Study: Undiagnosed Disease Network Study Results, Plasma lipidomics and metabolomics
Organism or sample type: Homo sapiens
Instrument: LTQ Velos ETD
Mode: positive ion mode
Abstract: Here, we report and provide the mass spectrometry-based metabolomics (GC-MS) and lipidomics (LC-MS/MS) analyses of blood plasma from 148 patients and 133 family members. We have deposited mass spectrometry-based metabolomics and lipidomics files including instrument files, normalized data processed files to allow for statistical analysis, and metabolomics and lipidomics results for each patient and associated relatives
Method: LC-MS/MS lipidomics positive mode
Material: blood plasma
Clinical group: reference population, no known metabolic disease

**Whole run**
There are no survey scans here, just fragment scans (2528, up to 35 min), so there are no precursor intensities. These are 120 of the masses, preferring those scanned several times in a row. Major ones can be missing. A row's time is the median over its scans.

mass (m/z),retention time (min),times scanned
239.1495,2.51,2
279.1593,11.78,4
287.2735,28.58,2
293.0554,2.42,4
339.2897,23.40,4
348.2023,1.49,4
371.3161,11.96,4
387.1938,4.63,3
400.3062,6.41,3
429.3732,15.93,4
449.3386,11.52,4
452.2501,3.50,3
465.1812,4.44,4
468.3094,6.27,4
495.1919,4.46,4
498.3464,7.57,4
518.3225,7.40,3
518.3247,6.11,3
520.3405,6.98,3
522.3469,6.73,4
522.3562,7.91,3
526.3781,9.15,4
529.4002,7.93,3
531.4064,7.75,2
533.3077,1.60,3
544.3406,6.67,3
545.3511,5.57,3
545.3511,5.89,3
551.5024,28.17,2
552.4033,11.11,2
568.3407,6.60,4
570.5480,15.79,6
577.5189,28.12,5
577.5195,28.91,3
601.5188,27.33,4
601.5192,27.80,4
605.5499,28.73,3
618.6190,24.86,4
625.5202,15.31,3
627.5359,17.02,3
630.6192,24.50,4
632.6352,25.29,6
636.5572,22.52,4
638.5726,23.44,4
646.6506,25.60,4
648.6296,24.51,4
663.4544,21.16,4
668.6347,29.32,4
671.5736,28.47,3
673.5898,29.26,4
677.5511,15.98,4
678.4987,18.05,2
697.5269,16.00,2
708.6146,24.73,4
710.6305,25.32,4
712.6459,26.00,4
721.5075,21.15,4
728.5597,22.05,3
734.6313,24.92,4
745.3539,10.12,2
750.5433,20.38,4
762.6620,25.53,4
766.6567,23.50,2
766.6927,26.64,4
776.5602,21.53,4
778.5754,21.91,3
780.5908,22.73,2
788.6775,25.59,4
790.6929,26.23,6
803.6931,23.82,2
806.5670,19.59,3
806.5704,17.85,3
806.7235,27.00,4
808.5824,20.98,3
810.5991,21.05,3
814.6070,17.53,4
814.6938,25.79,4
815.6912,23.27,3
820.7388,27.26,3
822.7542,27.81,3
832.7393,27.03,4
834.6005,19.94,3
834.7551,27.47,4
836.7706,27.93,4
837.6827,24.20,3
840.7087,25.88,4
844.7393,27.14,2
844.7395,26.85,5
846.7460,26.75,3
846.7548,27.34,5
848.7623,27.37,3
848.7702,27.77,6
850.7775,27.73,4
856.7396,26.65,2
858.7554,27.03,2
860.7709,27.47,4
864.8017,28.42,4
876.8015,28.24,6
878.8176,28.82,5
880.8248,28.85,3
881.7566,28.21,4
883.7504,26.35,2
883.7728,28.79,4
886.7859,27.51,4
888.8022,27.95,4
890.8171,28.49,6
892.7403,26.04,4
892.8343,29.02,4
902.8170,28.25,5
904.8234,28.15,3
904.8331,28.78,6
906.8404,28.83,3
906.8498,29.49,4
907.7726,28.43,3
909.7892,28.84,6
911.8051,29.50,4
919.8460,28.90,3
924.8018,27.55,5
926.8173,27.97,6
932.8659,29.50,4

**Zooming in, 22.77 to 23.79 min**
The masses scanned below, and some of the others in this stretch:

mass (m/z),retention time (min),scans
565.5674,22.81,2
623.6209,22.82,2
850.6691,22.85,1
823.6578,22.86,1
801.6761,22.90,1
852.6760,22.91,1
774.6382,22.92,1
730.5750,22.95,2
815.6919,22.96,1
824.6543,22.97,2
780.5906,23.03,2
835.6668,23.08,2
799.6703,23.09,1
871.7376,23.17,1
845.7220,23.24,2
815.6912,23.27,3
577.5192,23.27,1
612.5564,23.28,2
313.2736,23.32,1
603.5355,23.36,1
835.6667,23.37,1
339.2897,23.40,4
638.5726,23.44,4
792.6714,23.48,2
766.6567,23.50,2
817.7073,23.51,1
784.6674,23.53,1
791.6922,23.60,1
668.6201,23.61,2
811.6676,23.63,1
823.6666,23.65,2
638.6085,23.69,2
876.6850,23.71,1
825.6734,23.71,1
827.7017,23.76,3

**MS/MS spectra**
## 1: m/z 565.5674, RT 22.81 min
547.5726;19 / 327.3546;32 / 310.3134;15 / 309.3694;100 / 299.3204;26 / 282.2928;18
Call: Composition C36H73N2O2+; not identified further. A better scan would help confirm this. Some main peaks are unassigned, so the spectrum may be mixed.

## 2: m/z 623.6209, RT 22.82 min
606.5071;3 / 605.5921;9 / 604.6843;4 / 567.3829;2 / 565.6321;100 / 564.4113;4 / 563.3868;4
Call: Likely inorganic or metal-containing ion. Confidence 0.80.

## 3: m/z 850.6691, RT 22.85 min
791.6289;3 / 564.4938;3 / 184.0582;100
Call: Best ion formula, uncertain: C50H93NO7P+. A better scan would help confirm this.

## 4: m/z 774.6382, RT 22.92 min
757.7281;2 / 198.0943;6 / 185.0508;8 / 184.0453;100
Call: Best ion formula, uncertain: C44H89NO7P+. A better scan would help confirm this.

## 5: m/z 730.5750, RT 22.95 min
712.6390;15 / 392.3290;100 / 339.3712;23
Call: Best ion formula, uncertain: C41H81NO7P+. Confidence 0.73.
Fragment ions: 392.3290: C21H47NO3P+

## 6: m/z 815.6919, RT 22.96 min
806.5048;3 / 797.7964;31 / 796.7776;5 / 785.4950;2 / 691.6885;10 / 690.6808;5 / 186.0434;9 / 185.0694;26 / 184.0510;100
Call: Best ion formula, uncertain: C47H94N2O6P+. What was isolated is the M+2 isotope of that ion.

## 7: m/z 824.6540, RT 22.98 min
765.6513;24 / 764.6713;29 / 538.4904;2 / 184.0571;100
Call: Best ion formula, uncertain: C48H91NO7P+. A better scan would help confirm this.

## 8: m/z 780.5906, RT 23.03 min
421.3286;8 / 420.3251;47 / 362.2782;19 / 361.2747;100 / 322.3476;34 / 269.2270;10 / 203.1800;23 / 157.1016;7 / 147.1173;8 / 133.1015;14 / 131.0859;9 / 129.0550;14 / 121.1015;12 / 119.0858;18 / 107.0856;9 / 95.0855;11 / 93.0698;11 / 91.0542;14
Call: Composition C45H83NO7P+; not identified further. Confidence 1.00.
Fragment ions: 91.0542: C7H7+ | 93.0698: C7H9+ | 95.0855: C7H11+ | 107.0856: C8H11+ | 119.0858: C9H11+ | 121.1015: C9H13+ | 129.0550: C6H9O3+ | 131.0859: C10H11+ | 133.1015: C10H13+ | 147.1173: C11H15+ | 157.1016: C12H13+ | 203.1800: C15H23+ | 269.2270: C20H29+ | 322.3476: C22H44N+ | 361.2747: C23H37O3+ | 420.3251: C22H47NO4P+

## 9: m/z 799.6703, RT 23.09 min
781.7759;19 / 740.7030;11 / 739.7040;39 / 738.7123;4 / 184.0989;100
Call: Composition C46H92N2O6P+; not identified further. A better scan would help confirm this.

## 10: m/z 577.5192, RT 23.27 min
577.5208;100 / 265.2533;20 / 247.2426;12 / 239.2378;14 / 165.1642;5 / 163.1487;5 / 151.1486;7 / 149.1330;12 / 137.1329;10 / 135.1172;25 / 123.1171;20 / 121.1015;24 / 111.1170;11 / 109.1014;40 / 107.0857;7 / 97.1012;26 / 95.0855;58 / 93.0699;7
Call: Composition C37H69O4+; not identified further. Confidence 1.00.
Fragment ions: 93.0699: C7H9+ | 95.0855: C7H11+ | 97.1012: C7H13+ | 107.0857: C8H11+ | 109.1014: C8H13+ | 111.1170: C8H15+ | 121.1015: C9H13+ | 123.1171: C9H15+ | 135.1172: C10H15+ | 137.1329: C10H17+ | 149.1330: C11H17+ | 151.1486: C11H19+ | 163.1487: C12H19+ | 165.1642: C12H21+ | 239.2378: C16H31O+ | 247.2426: C18H31+ | 265.2533: C18H33O+ | 577.5208: C37H69O4+ precursor

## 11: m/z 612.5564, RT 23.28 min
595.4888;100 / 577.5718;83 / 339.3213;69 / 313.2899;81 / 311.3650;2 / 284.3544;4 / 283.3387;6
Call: Best ion formula, uncertain: C37H74NO5+. A better scan would help confirm this. Some main peaks are unassigned, so the spectrum may be mixed.

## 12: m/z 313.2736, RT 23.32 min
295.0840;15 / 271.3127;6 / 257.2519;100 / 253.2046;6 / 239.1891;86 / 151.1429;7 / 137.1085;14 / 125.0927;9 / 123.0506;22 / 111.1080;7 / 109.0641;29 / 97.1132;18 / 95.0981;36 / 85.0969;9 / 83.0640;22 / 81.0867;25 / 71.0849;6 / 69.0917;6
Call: Composition C19H37O3+; not identified further. A better scan would help confirm this.

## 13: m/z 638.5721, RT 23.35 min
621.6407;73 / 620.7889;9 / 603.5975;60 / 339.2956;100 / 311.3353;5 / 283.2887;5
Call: Best ion formula, uncertain: C39H76NO5+. Some main peaks are unassigned, so the spectrum may be mixed.

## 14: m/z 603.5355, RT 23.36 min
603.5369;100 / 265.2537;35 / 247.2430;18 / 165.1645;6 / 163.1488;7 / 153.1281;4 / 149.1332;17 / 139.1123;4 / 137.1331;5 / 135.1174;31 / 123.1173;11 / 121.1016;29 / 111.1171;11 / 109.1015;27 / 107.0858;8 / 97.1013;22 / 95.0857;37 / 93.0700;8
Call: Composition C39H71O4+; not identified further. Confidence 1.00.
Fragment ions: 93.0700: C7H9+ | 95.0857: C7H11+ | 97.1013: C7H13+ | 107.0858: C8H11+ | 109.1015: C8H13+ | 111.1171: C8H15+ | 121.1016: C9H13+ | 123.1173: C9H15+ | 135.1174: C10H15+ | 137.1331: C10H17+ | 139.1123: C9H15O+ | 149.1332: C11H17+ | 153.1281: C10H17O+ | 163.1488: C12H19+ | 165.1645: C12H21+ | 247.2430: C18H31+ | 265.2537: C18H33O+ | 603.5369: C39H71O4+ precursor

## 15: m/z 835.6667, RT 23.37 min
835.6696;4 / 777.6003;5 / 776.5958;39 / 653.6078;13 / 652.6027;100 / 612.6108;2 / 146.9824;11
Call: Lipid SM 42:2;O2 (C47H93N2O6P, [M+Na]+); chains and positions are not fixed. Confidence 0.93.
Fragment ions: 146.9824: C2H5NaO4P+ | 776.5958: C44H84NNaO6P+ (loss of C3H9N) | 835.6696: C47H93N2NaO6P+ precursor

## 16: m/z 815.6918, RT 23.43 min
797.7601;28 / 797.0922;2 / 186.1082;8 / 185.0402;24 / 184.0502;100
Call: Tentatively the lipid SM 42:2;O2 (C47H93N2O6P, [M+H]+). What was isolated is the M+2 isotope of that ion. Confidence 0.53.

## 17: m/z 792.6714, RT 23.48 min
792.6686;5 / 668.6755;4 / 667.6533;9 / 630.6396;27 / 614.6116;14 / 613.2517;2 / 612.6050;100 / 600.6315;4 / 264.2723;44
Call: Likely formula C48H91NO8 ([M+H-H2O]+, ion C48H90NO7+). Confidence 0.78.

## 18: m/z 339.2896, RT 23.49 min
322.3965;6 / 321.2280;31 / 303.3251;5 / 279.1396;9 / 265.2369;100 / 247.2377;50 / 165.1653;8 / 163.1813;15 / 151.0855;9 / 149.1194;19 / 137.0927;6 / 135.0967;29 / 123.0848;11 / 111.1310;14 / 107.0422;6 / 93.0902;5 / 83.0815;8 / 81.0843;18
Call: Composition C21H39O3+; not identified further. A better scan would help confirm this.

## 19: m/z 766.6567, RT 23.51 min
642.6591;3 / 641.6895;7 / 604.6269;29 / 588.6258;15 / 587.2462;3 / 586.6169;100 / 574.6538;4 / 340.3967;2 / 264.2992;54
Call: Composition C46H88NO7+; not identified further. A better scan would help confirm this.

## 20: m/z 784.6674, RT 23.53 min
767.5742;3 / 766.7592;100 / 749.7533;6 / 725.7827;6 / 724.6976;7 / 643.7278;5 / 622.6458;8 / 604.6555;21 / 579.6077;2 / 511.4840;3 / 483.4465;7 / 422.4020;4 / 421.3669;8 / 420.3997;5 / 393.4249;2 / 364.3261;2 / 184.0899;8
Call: Composition C46H90NO8+; not identified further. A better scan would help confirm this. Some main peaks are unassigned, so the spectrum may be mixed.

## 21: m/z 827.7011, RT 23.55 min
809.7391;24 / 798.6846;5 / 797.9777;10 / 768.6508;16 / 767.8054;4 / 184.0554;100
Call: Best ion formula, uncertain: C48H96N2O6P+. A better scan would help confirm this. Some main peaks are unassigned, so the spectrum may be mixed.

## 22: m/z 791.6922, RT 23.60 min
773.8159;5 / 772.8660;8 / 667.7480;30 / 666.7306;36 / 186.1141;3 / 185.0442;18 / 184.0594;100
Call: Best ion formula, uncertain: C45H94N2O6P+. What was isolated is the M+2 isotope of that ion.

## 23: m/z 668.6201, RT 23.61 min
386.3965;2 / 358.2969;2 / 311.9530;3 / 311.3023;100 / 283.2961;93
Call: Best ion formula, uncertain: C41H82NO5+. Some main peaks are unassigned, so the spectrum may be mixed.

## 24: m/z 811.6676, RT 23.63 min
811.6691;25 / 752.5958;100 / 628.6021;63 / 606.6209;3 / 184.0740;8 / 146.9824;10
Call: Likely the lipid SM 40:0;O2 (C45H93N2O6P, [M+Na]+). Confidence 0.77.
Fragment ions: 146.9824: C2H5NaO4P+ | 752.5958: C42H84NNaO6P+ (loss of C3H9N) | 811.6691: C45H93N2NaO6P+ precursor

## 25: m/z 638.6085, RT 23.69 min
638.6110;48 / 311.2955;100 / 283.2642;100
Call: Composition C40H80NO4+; not identified further. Confidence 0.95.
Fragment ions: 283.2642: C18H35O2+ | 311.2955: C20H39O2+ | 638.6110: C40H80NO4+ precursor

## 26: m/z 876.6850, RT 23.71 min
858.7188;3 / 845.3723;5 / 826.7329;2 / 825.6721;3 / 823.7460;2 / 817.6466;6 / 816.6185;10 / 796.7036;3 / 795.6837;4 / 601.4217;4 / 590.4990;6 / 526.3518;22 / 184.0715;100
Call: Best ion formula, uncertain: C52H95NO7P+. A better scan would help confirm this.

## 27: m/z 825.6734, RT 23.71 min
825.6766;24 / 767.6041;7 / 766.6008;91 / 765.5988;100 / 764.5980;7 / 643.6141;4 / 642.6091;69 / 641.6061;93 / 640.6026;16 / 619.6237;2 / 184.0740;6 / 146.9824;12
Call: Best ion formula, uncertain: C46H93N2NaO6P+. What was isolated is the M+2 isotope of that ion.

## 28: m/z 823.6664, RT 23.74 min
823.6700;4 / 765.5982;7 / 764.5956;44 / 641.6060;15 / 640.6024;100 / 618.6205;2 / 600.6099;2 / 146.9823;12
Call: Likely formula C46H93N2O6P ([M+Na]+, ion C46H93N2NaO6P+). Confidence 0.92.
Fragment ions: 146.9823: C2H5NaO4P+ | 764.5956: C43H84NNaO6P+ (loss of C3H9N) | 823.6700: C46H93N2NaO6P+ precursor

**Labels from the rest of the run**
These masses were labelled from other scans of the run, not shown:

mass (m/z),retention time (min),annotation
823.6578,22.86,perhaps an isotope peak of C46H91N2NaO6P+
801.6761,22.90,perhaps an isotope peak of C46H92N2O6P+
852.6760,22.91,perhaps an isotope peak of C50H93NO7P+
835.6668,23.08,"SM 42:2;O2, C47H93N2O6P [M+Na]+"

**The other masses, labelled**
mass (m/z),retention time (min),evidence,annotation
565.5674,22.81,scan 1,probably C36H73N2O2+ (the spectrum may be mixed)
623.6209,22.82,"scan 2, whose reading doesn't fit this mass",no label
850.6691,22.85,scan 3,tentatively C50H93NO7P+
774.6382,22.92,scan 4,tentatively C44H89NO7P+
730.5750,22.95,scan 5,tentatively C41H81NO7P+
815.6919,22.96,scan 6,perhaps an isotope peak of C47H94N2O6P+
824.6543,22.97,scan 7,tentatively C48H91NO7P+
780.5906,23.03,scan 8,C45H83NO7P+
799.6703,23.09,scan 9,probably C46H92N2O6P+
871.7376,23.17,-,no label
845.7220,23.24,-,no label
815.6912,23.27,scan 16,perhaps an isotope peak of C47H94N2O6P+
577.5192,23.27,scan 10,C37H69O4+
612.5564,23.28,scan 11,tentatively C37H74NO5+ (the spectrum may be mixed)
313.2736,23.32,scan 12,probably C19H37O3+
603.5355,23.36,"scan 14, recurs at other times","C39H71O4+ (perhaps background, or a peak's tail)"
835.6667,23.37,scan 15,"SM 42:2;O2, C47H93N2O6P [M+Na]+"
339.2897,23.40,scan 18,probably C21H39O3+
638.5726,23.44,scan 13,tentatively C39H76NO5+ (the spectrum may be mixed)
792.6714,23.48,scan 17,probably C48H91NO8 [M+H-H2O]+
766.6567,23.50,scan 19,probably C46H88NO7+
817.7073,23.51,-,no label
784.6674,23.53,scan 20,probably C46H90NO8+ (the spectrum may be mixed)
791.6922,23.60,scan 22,perhaps an isotope peak of C45H94N2O6P+
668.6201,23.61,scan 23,tentatively C41H82NO5+ (the spectrum may be mixed)
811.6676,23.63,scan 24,"likely SM 40:0;O2, C45H93N2O6P [M+Na]+"
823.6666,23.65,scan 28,probably C46H93N2O6P [M+Na]+
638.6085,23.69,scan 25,C40H80NO4+
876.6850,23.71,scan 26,tentatively C52H95NO7P+
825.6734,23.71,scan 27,perhaps an isotope peak of C46H93N2NaO6P+
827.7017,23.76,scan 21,tentatively C48H96N2O6P+ (the spectrum may be mixed)